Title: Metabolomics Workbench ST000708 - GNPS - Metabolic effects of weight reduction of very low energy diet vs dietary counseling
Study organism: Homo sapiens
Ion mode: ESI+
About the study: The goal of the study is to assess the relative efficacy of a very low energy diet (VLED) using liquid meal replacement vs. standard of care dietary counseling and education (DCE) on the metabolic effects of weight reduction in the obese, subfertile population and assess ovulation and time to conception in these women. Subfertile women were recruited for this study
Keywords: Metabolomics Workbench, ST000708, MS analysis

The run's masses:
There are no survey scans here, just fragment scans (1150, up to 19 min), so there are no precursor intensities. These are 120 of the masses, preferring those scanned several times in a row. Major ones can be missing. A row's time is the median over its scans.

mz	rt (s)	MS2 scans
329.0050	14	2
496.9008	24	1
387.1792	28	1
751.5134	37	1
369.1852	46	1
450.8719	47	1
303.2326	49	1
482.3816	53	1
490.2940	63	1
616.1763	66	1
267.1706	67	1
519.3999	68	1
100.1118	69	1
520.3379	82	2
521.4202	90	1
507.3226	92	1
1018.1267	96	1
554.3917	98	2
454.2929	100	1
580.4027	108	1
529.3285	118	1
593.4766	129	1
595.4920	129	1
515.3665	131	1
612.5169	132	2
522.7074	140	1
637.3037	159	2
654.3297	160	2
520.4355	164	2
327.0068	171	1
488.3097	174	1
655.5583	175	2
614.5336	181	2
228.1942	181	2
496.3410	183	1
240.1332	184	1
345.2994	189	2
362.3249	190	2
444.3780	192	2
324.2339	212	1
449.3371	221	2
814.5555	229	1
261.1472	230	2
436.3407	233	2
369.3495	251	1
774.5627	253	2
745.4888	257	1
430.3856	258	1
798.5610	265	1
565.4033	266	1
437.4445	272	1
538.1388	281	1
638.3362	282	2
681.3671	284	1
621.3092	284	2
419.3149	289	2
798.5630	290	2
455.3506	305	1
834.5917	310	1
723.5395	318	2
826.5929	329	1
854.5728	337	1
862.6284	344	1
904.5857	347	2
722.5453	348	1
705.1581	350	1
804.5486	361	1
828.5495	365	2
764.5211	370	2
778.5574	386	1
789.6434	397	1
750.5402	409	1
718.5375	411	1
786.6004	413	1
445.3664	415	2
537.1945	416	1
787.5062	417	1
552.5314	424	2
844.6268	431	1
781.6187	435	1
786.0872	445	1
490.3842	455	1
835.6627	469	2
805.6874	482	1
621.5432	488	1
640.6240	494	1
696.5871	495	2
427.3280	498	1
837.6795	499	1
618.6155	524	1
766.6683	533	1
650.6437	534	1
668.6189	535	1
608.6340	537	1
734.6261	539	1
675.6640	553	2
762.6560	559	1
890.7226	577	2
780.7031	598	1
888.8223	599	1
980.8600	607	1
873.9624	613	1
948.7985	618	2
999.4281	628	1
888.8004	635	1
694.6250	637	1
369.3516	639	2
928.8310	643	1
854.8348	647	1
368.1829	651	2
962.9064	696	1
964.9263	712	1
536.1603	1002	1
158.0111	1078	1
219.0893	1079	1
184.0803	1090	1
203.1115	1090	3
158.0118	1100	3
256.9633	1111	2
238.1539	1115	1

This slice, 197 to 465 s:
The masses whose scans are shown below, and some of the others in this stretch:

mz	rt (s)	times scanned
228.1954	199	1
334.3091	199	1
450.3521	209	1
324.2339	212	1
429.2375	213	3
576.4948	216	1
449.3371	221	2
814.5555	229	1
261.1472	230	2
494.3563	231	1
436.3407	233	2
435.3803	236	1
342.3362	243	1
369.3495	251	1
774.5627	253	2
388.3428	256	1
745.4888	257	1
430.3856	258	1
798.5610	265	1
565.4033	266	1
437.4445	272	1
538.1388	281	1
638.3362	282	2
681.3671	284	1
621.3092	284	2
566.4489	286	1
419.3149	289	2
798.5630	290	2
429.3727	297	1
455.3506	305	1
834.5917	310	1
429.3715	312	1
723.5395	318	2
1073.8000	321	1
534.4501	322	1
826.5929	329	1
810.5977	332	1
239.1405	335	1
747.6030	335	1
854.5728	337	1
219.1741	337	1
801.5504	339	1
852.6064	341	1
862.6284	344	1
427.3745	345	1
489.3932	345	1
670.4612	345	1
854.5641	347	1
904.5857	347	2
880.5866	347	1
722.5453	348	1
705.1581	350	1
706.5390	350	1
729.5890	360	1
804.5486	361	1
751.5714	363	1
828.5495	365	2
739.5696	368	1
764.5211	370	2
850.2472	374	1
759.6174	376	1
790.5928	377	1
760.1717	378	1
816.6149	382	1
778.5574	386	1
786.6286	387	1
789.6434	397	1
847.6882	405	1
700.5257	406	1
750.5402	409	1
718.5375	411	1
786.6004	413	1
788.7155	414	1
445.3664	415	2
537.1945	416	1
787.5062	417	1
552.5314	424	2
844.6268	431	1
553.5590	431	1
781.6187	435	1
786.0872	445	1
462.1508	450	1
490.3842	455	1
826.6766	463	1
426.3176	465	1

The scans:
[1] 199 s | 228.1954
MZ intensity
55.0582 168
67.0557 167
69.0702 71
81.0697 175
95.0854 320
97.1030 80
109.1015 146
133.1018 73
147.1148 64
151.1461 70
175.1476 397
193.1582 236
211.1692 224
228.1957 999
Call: The ion is C13H26NO2+. Likely class: Fatty Acyls.
Peak formulas, by exact mass:
69.0702 C5H9+
81.0697 C6H9+
95.0854 C7H11+
109.1015 C8H13+
133.1018 C10H13+
175.1476 C13H19+
193.1582 C13H21O+
211.1692 C13H23O2+
228.1957 C13H26NO2+ (precursor)

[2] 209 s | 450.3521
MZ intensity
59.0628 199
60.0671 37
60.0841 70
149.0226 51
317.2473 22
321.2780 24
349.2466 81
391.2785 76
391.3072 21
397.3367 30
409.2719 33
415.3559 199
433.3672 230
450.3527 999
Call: Mass differences fit C3H9N to 391.2785. No confident formula. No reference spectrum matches.

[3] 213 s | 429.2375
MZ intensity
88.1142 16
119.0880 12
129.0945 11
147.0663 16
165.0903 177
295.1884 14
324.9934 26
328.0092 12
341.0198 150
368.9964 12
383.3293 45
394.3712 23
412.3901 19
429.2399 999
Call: Tentative composition C24H33N2O5+.

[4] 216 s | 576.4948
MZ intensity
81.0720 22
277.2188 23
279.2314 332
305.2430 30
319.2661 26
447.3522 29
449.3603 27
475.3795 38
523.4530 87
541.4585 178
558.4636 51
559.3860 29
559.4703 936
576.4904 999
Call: Mass differences fit NH3 to 559.4703, H2O + NH3 to 541.4585. Formula candidates: C36H66NO4+ 0.66. If right, neutral C36H62O4, [M+NH4]+. Assuming C36H66NO4+: assigned ions: 559.4703 C36H63O4+, 541.4585 C36H61O3+, 475.3795 C30H51O4+, 279.2314 C18H31O2+. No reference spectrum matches.

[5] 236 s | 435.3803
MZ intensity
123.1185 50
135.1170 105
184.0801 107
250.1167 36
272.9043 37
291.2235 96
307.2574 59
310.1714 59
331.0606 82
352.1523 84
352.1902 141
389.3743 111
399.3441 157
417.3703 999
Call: Mass differences fit H2O to 417.3703, CH2O2 to 389.3743. Formula candidates: C28H51O3+ 0.75. If right, neutral C28H50O3, [M+H]+. Assuming C28H51O3+: assigned ions: 417.3703 C28H49O2+, 135.1170 C10H15+. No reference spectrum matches.

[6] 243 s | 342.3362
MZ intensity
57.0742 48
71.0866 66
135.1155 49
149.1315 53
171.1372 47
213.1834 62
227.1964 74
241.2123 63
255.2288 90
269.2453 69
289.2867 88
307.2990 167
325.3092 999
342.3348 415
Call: The ion is C21H44NO2+.
Peak formulas, by exact mass:
149.1315 C11H17+
171.1372 C10H19O2+
213.1834 C13H25O2+
269.2453 C17H33O2+
289.2867 C21H37+
307.2990 C21H39O+
325.3092 C21H41O2+
342.3348 C21H44NO2+ (precursor)
Possible structures for C21H40O2 [M+NH4]+ (probability):
10-[(1R,2S)-2-octylcyclopropyl]decanoic acid, CCCCCCCCC1CC1CCCCCCCCCC(=O)O: 0.10
something else: 0.90

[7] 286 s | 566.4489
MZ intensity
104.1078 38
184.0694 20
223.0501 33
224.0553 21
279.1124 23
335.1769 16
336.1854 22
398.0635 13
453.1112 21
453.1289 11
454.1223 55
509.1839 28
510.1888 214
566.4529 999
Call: Tentative composition C30H65NO6P+.

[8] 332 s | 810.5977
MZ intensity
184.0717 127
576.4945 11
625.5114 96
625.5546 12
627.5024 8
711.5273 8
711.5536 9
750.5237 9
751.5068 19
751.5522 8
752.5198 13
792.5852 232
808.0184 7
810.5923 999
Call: phosphatidylcholine; PC 38:4; C46H84NO8P; [M+H]+. Only the total of carbons and double bonds is known.
Peak formulas, by exact mass:
625.5114 C34H74O7P+
625.5546 C42H73O3+
752.5198 C42H75NO8P+
792.5852 C46H83NO7P+
810.5923 C46H85NO8P+ (precursor)

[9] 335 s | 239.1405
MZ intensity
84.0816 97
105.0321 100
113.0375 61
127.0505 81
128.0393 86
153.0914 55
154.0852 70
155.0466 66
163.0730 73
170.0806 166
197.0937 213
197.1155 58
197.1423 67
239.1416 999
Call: Mass differences fit C3H6 to 197.0937. Small ions: 153.0914 C9H13O2+, 113.0375 C9H5+. No confident formula. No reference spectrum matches.

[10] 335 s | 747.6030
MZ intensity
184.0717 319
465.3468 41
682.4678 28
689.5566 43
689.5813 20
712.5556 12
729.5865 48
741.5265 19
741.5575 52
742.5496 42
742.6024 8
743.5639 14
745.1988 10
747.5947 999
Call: A weak lead: SM 36:1;O3, C41H83N2O7P, [M+H]+. A better scan would help confirm this.
Peak formulas, by exact mass:
465.3468 C23H50N2O5P+
689.5566 C38H78N2O6P+
689.5813 C40H82O6P+
729.5865 C41H82N2O6P+
747.5947 C41H84N2O7P+ (precursor)

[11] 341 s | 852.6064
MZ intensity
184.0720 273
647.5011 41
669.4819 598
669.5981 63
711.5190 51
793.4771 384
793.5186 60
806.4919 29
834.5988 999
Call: A weak lead: PC 40:5;O, C48H86NO9P, [M+H]+. Another ion of the same compound would help confirm this.
Peak formulas, by exact mass:
184.0720 C5H15NO4P+
647.5011 C36H72O7P+
669.4819 C38H70O7P+
669.5981 C41H81O6+
834.5988 C48H85NO8P+

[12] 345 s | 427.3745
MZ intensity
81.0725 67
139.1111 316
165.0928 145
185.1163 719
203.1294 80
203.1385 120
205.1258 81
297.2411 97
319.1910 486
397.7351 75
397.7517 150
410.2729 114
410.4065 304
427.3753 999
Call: The ion is C26H51O4+. A better scan would help confirm this.

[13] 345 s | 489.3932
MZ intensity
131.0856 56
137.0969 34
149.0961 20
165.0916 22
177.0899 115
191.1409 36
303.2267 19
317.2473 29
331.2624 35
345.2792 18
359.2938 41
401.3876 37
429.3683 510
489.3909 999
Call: The ion is C31H53O4+.

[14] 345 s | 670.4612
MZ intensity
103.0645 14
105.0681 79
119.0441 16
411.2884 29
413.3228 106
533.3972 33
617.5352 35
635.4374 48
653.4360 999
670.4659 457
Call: Tentative composition C40H64NO7+. A better scan would help confirm this.
Peak formulas, by exact mass:
413.3228 C24H45O5+
653.4360 C40H61O7+
670.4659 C40H64NO7+ (precursor)
Possible structures for C40H60O7 [M+NH4]+ (probability):
CCCCCCCCCCCCCCCCCC(=O)OCC(O)C1OC(c2ccc(C)cc2)OC2COC(c3ccc(C)cc3)OC21: 0.31
something else: 0.69

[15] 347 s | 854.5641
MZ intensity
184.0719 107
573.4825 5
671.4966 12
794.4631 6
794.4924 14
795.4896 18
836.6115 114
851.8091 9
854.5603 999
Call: Tentative composition C48H82NNaO8P+. Another ion of the same compound would help confirm this.
Peak formulas, by exact mass:
573.4825 C35H66NaO4+
795.4896 C45H73NaO8P+
854.5603 C48H82NNaO8P+ (precursor)

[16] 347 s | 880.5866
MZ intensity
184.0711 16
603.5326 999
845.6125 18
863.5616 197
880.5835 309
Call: Ion C45H87NO13P+, likely [M+NH4]+ of C45H83O13P; structure open. Likely class: Glycerophospholipids.
Peak formulas, by exact mass:
603.5326 C39H71O4+
863.5616 C45H84O13P+
880.5835 C45H87NO13P+ (precursor)

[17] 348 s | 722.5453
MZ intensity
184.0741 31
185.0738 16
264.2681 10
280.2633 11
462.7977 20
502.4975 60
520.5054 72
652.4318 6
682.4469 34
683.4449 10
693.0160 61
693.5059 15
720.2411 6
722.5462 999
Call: Tentative composition C40H78NNaO6P+. Another ion of the same compound would help confirm this.

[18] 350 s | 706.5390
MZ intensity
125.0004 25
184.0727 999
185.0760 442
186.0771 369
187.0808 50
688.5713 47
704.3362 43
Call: Level 3: PC 30:0 | C38H76NO8P | [M+H]+. Sum composition; the individual chains are not resolved.
Peak formulas, by exact mass:
184.0727 C5H15NO4P+

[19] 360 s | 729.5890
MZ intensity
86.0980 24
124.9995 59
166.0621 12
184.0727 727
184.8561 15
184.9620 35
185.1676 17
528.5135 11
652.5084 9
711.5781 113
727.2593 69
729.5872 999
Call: Lipid: SM 36:2;O2 (C41H81N2O6P, [M+H]+).
Peak formulas, by exact mass:
124.9995 C2H6O4P+
184.0727 C5H15NO4P+
711.5781 C41H80N2O5P+
729.5872 C41H82N2O6P+ (precursor)

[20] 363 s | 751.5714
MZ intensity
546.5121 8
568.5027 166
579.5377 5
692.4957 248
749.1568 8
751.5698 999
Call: Appears at about the same time as scan 19, and together they fit one molecule, C41H81N2O6P, as [M+H]+ there and [M+Na]+ here. Probably SM 36:2;O2, C41H81N2O6P, as [M+Na]+.
Peak formulas, by exact mass:
568.5027 C36H67NNaO2+
692.4957 C38H72NNaO6P+
751.5698 C41H81N2NaO6P+ (precursor)

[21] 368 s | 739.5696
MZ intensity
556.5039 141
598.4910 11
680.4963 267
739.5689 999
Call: Ion C40H81N2NaO6P+, likely [M+Na]+ of C40H81N2O6P; structure open. Likely class: Sphingolipids.
Peak formulas, by exact mass:
556.5039 C35H67NNaO2+
680.4963 C37H72NNaO6P+
739.5689 C40H81N2NaO6P+ (precursor)

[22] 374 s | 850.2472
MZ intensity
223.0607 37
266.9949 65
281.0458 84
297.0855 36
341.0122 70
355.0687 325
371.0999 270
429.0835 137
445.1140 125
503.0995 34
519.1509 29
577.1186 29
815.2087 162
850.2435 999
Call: Reads as siloxane background ion.

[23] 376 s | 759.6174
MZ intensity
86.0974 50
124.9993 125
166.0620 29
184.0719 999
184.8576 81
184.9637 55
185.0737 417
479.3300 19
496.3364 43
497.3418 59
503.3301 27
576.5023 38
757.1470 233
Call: Probably SM 37:3;O2, C42H81N2O6P, as [M+NH4]+. What was isolated is the M+1 isotope of that ion.

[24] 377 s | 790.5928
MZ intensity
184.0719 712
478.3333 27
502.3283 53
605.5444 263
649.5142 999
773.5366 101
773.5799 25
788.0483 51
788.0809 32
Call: A weak lead: PS O-37:1, C43H84NO9P, [M+H]+.
Peak formulas, by exact mass:
184.0719 C5H15NO4P+
502.3283 C26H49NO6P+
649.5142 C36H74O7P+

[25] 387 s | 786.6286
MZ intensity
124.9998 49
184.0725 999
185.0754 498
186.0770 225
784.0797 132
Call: Tentative composition C45H87NO7P+.

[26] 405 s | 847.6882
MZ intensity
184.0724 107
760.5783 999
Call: Tentative composition C47H96N2O8P+. A better scan would help confirm this.

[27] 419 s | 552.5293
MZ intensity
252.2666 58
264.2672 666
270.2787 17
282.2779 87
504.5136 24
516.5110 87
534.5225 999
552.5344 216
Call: A weak lead: Cer 35:1;O2, C35H69NO3, [M+H]+.
Peak formulas, by exact mass:
252.2666 C17H34N+
264.2672 C18H34N+
282.2779 C18H36NO+
516.5110 C35H66NO+
534.5225 C35H68NO2+
552.5344 C35H70NO3+ (precursor)

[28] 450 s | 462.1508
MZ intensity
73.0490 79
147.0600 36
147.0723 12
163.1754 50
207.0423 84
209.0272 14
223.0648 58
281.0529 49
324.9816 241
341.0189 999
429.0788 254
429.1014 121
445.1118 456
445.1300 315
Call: Reads as siloxane background ion.

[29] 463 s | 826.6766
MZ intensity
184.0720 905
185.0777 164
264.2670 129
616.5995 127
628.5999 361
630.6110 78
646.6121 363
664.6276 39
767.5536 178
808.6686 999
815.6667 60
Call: Mass differences fit H2O to 808.6686, C6H12O6 to 646.6121. No confident formula. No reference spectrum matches.

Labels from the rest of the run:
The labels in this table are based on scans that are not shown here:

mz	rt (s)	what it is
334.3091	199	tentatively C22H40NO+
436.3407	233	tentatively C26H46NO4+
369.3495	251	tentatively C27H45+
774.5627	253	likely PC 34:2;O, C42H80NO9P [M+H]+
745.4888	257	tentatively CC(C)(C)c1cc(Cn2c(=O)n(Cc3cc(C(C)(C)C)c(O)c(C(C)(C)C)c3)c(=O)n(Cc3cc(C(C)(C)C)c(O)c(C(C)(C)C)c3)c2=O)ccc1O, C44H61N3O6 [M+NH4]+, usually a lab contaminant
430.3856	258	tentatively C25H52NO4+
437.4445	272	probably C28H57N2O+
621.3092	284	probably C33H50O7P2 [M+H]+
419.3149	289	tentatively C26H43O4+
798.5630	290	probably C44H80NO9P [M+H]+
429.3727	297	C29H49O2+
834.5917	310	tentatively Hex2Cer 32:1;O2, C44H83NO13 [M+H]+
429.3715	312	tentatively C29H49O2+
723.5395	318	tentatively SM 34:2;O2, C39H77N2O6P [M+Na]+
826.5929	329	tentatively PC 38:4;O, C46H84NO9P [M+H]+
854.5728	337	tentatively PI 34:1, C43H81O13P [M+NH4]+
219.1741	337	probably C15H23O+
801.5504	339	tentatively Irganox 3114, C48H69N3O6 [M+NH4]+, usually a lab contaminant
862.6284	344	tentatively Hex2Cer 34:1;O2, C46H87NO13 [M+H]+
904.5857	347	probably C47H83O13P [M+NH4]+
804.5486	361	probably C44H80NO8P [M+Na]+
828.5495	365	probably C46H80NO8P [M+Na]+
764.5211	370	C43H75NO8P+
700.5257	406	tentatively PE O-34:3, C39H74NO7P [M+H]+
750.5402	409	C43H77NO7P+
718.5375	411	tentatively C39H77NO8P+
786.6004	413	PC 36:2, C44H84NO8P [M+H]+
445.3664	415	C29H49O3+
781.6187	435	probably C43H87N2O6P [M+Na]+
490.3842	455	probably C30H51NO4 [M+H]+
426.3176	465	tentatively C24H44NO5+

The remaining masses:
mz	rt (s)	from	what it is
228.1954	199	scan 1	C13H26NO2+
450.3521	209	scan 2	unknown
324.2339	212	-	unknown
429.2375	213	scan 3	tentatively C24H33N2O5+
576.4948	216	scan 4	unknown
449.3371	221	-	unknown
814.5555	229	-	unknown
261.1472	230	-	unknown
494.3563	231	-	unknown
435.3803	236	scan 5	unknown
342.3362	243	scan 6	C21H44NO2+
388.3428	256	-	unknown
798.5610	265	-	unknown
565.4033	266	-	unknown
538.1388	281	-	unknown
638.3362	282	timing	probably [M+NH4]+ of the molecule that gives 621.3092 (C33H50O7P2)
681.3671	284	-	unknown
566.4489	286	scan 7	tentatively C30H65NO6P+
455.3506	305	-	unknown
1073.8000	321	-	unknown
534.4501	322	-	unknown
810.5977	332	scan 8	PC 38:4, C46H84NO8P [M+H]+
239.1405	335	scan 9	unknown
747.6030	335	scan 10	tentatively SM 36:1;O3, C41H83N2O7P [M+H]+
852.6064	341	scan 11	tentatively PC 40:5;O, C48H86NO9P [M+H]+
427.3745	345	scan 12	probably C26H51O4+
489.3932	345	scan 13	probably C31H53O4+
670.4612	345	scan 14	tentatively C40H64NO7+
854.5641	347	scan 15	tentatively C48H82NNaO8P+
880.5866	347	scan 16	probably C45H83O13P [M+NH4]+
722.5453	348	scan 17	tentatively C40H78NNaO6P+
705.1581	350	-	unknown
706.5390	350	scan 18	PC 30:0, C38H76NO8P [M+H]+
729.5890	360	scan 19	SM 36:2;O2, C41H81N2O6P [M+H]+
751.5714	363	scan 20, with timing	probably [M+Na]+ of the molecule that gives 729.5890 (SM 36:2;O2)
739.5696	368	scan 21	probably C40H81N2O6P [M+Na]+
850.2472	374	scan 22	probably a siloxane background ion
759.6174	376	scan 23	perhaps an isotope peak of C42H85N3O6P+
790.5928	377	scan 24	tentatively PS O-37:1, C43H84NO9P [M+H]+
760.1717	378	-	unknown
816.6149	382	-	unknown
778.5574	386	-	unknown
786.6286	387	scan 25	perhaps an isotope peak of C45H87NO7P+
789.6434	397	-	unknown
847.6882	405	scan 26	tentatively C47H96N2O8P+
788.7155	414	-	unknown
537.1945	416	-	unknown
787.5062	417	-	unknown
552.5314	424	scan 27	tentatively Cer 35:1;O2, C35H69NO3 [M+H]+
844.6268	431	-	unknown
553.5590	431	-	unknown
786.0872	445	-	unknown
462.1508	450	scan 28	probably a siloxane background ion
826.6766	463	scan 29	unknown

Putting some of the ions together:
- At 284 s, 2 masses probably come from one molecule, C33H50O7P2: 621.3092 [M+H]+ and 638.3362 [M+NH4]+.
- At 360 s, 2 masses probably come from one molecule, SM 36:2;O2 (C41H81N2O6P): 729.5890 [M+H]+ and 751.5714 [M+Na]+.